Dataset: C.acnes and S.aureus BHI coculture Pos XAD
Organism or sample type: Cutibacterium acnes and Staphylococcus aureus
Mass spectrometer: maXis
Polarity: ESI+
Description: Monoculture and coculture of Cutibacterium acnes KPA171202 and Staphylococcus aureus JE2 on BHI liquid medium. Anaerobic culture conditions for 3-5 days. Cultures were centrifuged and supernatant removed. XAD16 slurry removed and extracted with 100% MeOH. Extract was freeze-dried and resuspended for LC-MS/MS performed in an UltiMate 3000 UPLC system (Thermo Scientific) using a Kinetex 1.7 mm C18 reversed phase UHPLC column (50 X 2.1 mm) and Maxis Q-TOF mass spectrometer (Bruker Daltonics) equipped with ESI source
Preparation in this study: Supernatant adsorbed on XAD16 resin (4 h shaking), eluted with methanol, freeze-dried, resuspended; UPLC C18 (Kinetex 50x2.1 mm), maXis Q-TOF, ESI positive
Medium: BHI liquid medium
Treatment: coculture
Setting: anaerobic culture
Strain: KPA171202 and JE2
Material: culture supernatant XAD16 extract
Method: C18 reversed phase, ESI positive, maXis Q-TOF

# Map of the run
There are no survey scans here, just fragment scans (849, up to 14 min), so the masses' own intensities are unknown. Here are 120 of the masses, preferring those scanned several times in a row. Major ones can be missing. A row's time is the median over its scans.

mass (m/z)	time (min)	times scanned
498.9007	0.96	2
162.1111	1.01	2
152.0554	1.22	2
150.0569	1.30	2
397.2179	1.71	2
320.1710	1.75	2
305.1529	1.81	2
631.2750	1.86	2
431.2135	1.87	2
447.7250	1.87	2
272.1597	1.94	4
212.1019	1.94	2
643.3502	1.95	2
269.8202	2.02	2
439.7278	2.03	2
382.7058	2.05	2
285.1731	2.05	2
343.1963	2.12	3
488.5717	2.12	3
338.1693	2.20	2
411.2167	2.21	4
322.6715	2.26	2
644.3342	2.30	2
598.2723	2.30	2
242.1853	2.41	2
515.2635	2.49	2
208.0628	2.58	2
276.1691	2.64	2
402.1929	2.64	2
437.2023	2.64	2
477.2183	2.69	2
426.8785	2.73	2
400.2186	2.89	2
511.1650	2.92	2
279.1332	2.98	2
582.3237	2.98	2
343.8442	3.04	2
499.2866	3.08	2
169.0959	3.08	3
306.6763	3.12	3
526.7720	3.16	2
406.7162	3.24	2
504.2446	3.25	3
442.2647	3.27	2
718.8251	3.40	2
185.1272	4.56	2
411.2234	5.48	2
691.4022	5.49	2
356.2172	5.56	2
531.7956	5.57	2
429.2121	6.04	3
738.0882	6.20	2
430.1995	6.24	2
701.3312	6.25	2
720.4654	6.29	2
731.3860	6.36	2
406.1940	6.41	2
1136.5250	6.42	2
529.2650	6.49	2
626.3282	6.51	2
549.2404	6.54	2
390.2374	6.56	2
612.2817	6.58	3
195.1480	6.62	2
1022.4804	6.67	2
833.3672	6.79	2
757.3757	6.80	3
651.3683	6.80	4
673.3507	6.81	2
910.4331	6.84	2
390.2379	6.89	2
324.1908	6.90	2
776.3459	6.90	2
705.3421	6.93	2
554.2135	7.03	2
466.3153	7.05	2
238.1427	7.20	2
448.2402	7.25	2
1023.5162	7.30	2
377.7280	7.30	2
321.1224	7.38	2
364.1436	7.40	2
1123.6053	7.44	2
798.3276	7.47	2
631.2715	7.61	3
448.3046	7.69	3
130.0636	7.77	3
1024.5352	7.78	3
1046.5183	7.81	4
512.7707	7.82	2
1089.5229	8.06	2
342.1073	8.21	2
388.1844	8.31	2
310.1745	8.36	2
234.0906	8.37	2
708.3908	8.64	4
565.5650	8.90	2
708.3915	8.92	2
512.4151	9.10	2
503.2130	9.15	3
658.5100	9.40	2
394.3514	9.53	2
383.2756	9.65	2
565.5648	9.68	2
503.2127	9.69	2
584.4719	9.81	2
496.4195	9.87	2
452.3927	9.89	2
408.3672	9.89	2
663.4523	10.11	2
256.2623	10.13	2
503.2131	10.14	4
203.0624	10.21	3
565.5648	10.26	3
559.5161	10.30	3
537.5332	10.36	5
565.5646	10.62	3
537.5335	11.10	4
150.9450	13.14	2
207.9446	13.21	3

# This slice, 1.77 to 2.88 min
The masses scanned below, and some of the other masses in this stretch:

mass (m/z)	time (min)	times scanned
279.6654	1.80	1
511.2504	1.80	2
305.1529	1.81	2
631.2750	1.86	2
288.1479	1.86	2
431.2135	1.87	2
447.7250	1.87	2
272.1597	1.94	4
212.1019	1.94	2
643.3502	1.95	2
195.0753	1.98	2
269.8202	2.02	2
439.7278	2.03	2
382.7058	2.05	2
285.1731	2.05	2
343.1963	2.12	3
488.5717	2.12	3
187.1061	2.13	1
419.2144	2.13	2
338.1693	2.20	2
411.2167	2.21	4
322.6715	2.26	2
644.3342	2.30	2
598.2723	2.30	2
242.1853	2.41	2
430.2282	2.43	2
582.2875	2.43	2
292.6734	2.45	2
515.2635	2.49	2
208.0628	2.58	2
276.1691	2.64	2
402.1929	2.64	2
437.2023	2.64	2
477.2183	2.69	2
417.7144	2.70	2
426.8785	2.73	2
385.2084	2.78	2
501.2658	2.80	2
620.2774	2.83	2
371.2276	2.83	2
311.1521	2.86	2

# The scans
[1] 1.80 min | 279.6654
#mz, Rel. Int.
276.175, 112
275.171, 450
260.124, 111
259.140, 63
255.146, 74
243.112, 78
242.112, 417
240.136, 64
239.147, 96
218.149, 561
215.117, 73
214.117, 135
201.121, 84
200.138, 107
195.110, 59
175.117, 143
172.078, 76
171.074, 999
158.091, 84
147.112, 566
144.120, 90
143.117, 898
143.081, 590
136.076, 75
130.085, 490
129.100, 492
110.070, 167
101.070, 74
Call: Unassigned.

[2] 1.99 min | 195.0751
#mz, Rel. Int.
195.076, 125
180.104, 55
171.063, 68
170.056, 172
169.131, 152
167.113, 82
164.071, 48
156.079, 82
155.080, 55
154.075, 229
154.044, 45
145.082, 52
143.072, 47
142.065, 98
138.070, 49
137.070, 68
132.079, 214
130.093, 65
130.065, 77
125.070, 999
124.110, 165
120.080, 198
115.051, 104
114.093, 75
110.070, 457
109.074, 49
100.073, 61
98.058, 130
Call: The ion is C9H11N2O3+. This scan alone may not settle the call.

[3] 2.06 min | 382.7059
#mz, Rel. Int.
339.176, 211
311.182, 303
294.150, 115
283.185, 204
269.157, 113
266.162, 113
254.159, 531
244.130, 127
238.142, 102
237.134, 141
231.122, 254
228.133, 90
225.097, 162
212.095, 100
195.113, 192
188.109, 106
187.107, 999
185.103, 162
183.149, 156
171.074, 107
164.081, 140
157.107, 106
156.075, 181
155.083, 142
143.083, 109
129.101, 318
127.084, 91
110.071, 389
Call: By mass alone: 157.107 C6H13N4O+, 110.071 C5H8N3+. Often a marker: 110.071 (histidine immonium); isomers are possible.

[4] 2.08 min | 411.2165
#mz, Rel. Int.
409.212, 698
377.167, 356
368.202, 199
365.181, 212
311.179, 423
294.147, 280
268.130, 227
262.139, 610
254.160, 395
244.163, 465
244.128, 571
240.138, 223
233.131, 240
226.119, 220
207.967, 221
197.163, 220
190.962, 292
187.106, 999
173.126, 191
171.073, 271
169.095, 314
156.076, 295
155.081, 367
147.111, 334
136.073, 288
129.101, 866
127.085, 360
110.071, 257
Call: No annotation.

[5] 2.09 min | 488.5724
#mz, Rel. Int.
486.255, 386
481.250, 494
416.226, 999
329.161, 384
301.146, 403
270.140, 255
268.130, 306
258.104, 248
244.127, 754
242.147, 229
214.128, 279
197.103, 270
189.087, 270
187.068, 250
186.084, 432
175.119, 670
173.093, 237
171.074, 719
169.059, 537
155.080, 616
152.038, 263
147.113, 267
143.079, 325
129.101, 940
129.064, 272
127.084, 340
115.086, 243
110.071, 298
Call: By mass alone: 115.086 C5H11N2O+.

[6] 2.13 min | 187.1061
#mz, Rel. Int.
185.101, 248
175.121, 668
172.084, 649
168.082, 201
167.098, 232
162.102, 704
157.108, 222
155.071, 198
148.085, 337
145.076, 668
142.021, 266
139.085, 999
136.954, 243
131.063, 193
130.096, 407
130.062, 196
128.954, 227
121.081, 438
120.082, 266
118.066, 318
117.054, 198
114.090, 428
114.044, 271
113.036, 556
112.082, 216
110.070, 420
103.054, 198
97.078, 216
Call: Tentative composition C8H15N2O3+. May be an in-source fragment. Some main peaks are unassigned, so the spectrum may be mixed.

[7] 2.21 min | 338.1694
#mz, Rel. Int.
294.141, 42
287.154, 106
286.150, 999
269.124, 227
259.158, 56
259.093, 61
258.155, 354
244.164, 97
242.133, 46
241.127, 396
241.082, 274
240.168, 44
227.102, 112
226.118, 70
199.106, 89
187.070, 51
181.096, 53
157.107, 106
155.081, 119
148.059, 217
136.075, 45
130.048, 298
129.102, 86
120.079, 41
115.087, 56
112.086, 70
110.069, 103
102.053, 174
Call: By mass alone: 157.107 C6H13N4O+, 115.087 C5H11N2O+.

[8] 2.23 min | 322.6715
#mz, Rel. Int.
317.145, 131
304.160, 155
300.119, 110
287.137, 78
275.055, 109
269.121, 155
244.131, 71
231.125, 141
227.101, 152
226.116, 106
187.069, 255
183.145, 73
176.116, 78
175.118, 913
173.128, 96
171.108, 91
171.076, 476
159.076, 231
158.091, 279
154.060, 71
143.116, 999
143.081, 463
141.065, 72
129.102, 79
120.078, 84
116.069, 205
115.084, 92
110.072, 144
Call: Unassigned.

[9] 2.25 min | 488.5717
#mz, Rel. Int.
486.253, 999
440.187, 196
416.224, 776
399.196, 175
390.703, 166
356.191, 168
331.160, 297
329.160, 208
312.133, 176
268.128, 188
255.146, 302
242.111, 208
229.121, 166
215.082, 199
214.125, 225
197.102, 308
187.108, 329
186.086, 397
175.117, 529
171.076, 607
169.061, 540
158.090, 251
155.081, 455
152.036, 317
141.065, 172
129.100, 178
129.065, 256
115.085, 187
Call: By mass alone: 171.076 C7H11N2O3+, 141.065 C6H9N2O2+, 129.065 C5H9N2O2+.

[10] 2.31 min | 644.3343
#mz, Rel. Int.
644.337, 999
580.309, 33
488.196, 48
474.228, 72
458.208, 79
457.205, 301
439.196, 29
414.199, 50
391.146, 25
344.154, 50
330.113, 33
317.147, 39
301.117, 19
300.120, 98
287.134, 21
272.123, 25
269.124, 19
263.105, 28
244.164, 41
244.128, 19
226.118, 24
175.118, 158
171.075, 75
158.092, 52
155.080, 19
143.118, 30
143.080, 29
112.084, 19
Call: C26H46N9O10+; most likely C26H45N9O10 as [M+H]+. No structure assigned. Confidence 0.80.
Peak assignments:
143.118 = C7H15N2O+
155.080 = C7H11N2O2+
158.092 = C6H12N3O2+
171.075 = C7H11N2O3+
175.118 = C6H15N4O2+
226.118 = C10H16N3O3+
244.164 = C11H22N3O3+
300.120 = C13H14N7O2+
414.199 = C17H28N5O7+
474.228 = C18H32N7O8+
488.196 = C19H30N5O10+
644.337 = C26H46N9O10+ (precursor)

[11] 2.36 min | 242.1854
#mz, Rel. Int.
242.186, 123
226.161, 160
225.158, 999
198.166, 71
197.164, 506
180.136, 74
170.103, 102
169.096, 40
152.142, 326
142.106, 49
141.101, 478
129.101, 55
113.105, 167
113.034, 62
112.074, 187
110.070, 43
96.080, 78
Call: C12H24N3O2+; most likely C12H23N3O2 as [M+H]+. No structure assigned. Confidence 0.85.
Possible structures for C12H23N3O2 [M+H]+ (probability):
0.25 3-(4-aminobutyl)-6-(2-methylpropyl)piperazine-2,5-dione, CC(C)CC1NC(=O)C(CCCCN)NC1=O
0.06 3-(4-aminobutyl)-6-[(2S)-butan-2-yl]piperazine-2,5-dione, CCC(C)C1NC(=O)C(CCCCN)NC1=O (in silico)
0.69 other
Peak assignments:
96.080 = C6H10N+
110.070 = C5H8N3+
113.034 = C4H5N2O2+
129.101 = C6H13N2O+
141.101 = C7H13N2O+
169.096 = C8H13N2O2+
197.164 = C11H21N2O+
225.158 = C12H21N2O2+
242.186 = C12H24N3O2+ (precursor)

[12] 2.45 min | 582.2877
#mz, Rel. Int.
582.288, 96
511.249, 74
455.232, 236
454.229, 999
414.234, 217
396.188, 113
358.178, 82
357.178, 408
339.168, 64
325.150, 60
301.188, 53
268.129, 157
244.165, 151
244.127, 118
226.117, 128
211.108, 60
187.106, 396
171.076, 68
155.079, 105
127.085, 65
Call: C25H40N7O9+; most likely C25H39N7O9 as [M+H]+. No structure assigned. Confidence 0.76.
Possible structures for C25H39N7O9 [M+H]+ (probability):
0.16 CC(N)C(=O)NCC(=O)N1CCCC1C(=O)N1CC(O)CC1C(=O)NCC(=O)N1CCCC1C(=O)NC(C)C(=O)O (in silico)
0.84 other
Peak assignments:
127.085 = C6H11N2O+
155.079 = C5H9N5O+•
171.076 = C7H11N2O3+
244.165 = C11H22N3O3+
339.168 = C20H23N2O3+
396.188 = C17H26N5O6+
414.234 = C18H32N5O6+
454.229 = C20H32N5O7+
511.249 = C22H35N6O8+
582.288 = C25H40N7O9+ (precursor)

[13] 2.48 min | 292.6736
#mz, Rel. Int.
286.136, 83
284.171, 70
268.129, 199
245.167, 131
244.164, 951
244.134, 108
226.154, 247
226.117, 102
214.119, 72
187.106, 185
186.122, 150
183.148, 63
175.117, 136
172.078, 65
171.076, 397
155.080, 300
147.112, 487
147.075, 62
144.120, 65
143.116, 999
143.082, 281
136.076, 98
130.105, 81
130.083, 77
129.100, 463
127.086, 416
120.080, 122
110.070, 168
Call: No annotation.

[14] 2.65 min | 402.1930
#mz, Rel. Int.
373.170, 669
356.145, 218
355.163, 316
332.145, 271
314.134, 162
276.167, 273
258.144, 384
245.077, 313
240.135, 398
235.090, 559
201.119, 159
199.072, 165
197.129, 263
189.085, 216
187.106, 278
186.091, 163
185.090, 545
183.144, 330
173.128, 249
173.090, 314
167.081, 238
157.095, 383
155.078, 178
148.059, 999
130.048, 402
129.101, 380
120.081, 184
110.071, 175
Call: By mass alone: 120.081 C8H10N+. Often a marker: 120.081 (phenylalanine immonium); isomers are possible.

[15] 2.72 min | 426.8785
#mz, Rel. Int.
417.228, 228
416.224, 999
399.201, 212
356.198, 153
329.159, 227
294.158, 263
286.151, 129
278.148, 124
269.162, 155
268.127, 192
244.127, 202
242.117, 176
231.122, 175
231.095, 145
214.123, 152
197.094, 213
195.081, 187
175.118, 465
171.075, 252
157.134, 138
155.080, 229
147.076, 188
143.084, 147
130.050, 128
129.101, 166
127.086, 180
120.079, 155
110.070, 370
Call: By mass alone: 171.075 C7H11N2O3+, 157.134 C8H17N2O+, 147.076 C5H11N2O3+, 130.050 C5H8NO3+, 127.086 C6H11N2O+.

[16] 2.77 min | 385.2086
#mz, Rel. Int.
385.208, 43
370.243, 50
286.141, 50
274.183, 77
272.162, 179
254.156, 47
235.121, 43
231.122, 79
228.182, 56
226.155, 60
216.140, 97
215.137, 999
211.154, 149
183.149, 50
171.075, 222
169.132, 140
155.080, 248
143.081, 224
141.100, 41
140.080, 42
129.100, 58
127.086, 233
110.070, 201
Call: Tentative composition C17H29N4O6+. Confidence 0.56.
Peak assignments:
127.086 = C6H11N2O+
143.081 = C6H11N2O2+
155.080 = C7H11N2O2+
169.132 = C9H17N2O+
171.075 = C7H11N2O3+
183.149 = C10H19N2O+
211.154 = C10H19N4O+
215.137 = C10H19N2O3+
226.155 = C11H20N3O2+
231.122 = C11H19O5+
235.121 = C16H15N2+
385.208 = C17H29N4O6+ (precursor)

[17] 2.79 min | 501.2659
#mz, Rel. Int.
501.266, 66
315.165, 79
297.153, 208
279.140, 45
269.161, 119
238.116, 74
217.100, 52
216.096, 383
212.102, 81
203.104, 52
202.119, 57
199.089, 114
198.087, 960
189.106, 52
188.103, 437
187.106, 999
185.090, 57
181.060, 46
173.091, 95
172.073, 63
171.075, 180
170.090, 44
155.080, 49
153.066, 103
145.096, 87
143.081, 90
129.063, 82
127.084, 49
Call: Tentative composition C21H37N6O8+. Confidence 0.55.
Peak assignments:
143.081 = C6H11N2O2+
153.066 = C7H9N2O2+
181.060 = C8H9N2O3+
188.103 = C7H14N3O3+
198.087 = C8H12N3O3+
202.119 = C8H16N3O3+
203.104 = C9H11N6+
212.102 = C9H14N3O3+
216.096 = C8H14N3O4+
269.161 = C12H21N4O3+
279.140 = C8H19N6O5+
315.165 = C13H23N4O5+
501.266 = C21H37N6O8+ (precursor)

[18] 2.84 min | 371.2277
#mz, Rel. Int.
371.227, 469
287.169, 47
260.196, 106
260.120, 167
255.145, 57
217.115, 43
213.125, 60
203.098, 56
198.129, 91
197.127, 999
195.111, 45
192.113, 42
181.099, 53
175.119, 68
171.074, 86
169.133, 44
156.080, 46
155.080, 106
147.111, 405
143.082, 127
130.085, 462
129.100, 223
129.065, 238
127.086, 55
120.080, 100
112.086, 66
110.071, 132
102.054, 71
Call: C17H31N4O5+; most likely C17H30N4O5 as [M+H]+. No structure assigned. Confidence 0.83.
Possible structures for C17H30N4O5 [M+H]+ (probability):
0.12 Pyroglutamylisoleucyllysine, CCC(C)C(NC(=O)C1CCC(=O)N1)C(=O)NC(CCCCN)C(=O)O
0.11 PyroGlu-Leu-Lys, CC(C)CC(NC(=O)C1CCC(=O)N1)C(=O)NC(CCCCN)C(=O)O
0.77 other
Peak assignments:
102.054 = C4H8NO2+
110.071 = C5H8N3+
112.086 = C5H10N3+
120.080 = C8H10N+
127.086 = C6H11N2O+
129.065 = C5H9N2O2+
130.085 = C6H12NO2+
143.082 = C6H11N2O2+
147.111 = C6H15N2O2+
155.080 = C7H11N2O2+
156.080 = C11H10N+
169.133 = C9H17N2O+
175.119 = C6H15N4O2+
192.113 = C10H14N3O+
197.127 = C10H17N2O2+
255.145 = C11H19N4O3+
260.196 = C12H26N3O3+
371.227 = C17H31N4O5+ (precursor)

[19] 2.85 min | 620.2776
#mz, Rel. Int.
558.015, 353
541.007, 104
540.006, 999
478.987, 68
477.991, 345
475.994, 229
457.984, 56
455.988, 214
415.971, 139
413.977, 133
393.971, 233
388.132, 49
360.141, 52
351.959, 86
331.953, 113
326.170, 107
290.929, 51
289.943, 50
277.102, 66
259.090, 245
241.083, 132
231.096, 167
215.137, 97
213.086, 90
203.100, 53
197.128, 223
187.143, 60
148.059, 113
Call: The ion is C25H42N5O13+. This scan alone may not settle the call. Some main peaks are unassigned, so the spectrum may be mixed.

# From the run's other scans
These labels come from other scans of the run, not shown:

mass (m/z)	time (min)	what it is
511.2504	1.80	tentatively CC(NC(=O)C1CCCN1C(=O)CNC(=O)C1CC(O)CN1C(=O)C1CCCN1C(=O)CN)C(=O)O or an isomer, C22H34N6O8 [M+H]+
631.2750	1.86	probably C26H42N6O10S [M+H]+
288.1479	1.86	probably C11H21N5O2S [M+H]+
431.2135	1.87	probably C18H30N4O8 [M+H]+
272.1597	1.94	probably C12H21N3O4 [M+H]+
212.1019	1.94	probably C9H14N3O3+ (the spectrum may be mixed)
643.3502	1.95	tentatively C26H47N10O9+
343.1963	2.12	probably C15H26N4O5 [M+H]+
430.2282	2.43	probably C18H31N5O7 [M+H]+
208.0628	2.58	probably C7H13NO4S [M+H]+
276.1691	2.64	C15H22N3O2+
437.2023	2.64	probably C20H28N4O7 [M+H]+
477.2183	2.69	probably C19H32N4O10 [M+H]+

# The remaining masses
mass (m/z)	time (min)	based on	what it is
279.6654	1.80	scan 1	unknown
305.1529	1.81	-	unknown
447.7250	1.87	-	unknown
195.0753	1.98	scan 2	probably C9H11N2O3+
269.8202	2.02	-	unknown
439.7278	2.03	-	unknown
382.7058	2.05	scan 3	unknown
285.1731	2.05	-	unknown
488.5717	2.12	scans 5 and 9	unknown
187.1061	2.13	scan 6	tentatively C8H15N2O3+ (the spectrum may be mixed)
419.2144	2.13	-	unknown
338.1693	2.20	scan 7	unknown
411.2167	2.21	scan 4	unknown
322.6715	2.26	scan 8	unknown
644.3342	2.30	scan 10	probably C26H45N9O10 [M+H]+
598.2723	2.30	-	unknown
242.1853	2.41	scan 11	probably C12H23N3O2 [M+H]+
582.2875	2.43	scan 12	probably C25H39N7O9 [M+H]+
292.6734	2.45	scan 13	unknown
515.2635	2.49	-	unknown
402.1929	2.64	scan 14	unknown
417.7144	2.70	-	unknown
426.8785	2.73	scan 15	unknown
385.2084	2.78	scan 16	tentatively C17H29N4O6+
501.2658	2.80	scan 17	tentatively C21H37N6O8+
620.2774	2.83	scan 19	probably C25H42N5O13+ (the spectrum may be mixed)
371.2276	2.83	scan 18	probably C17H30N4O5 [M+H]+
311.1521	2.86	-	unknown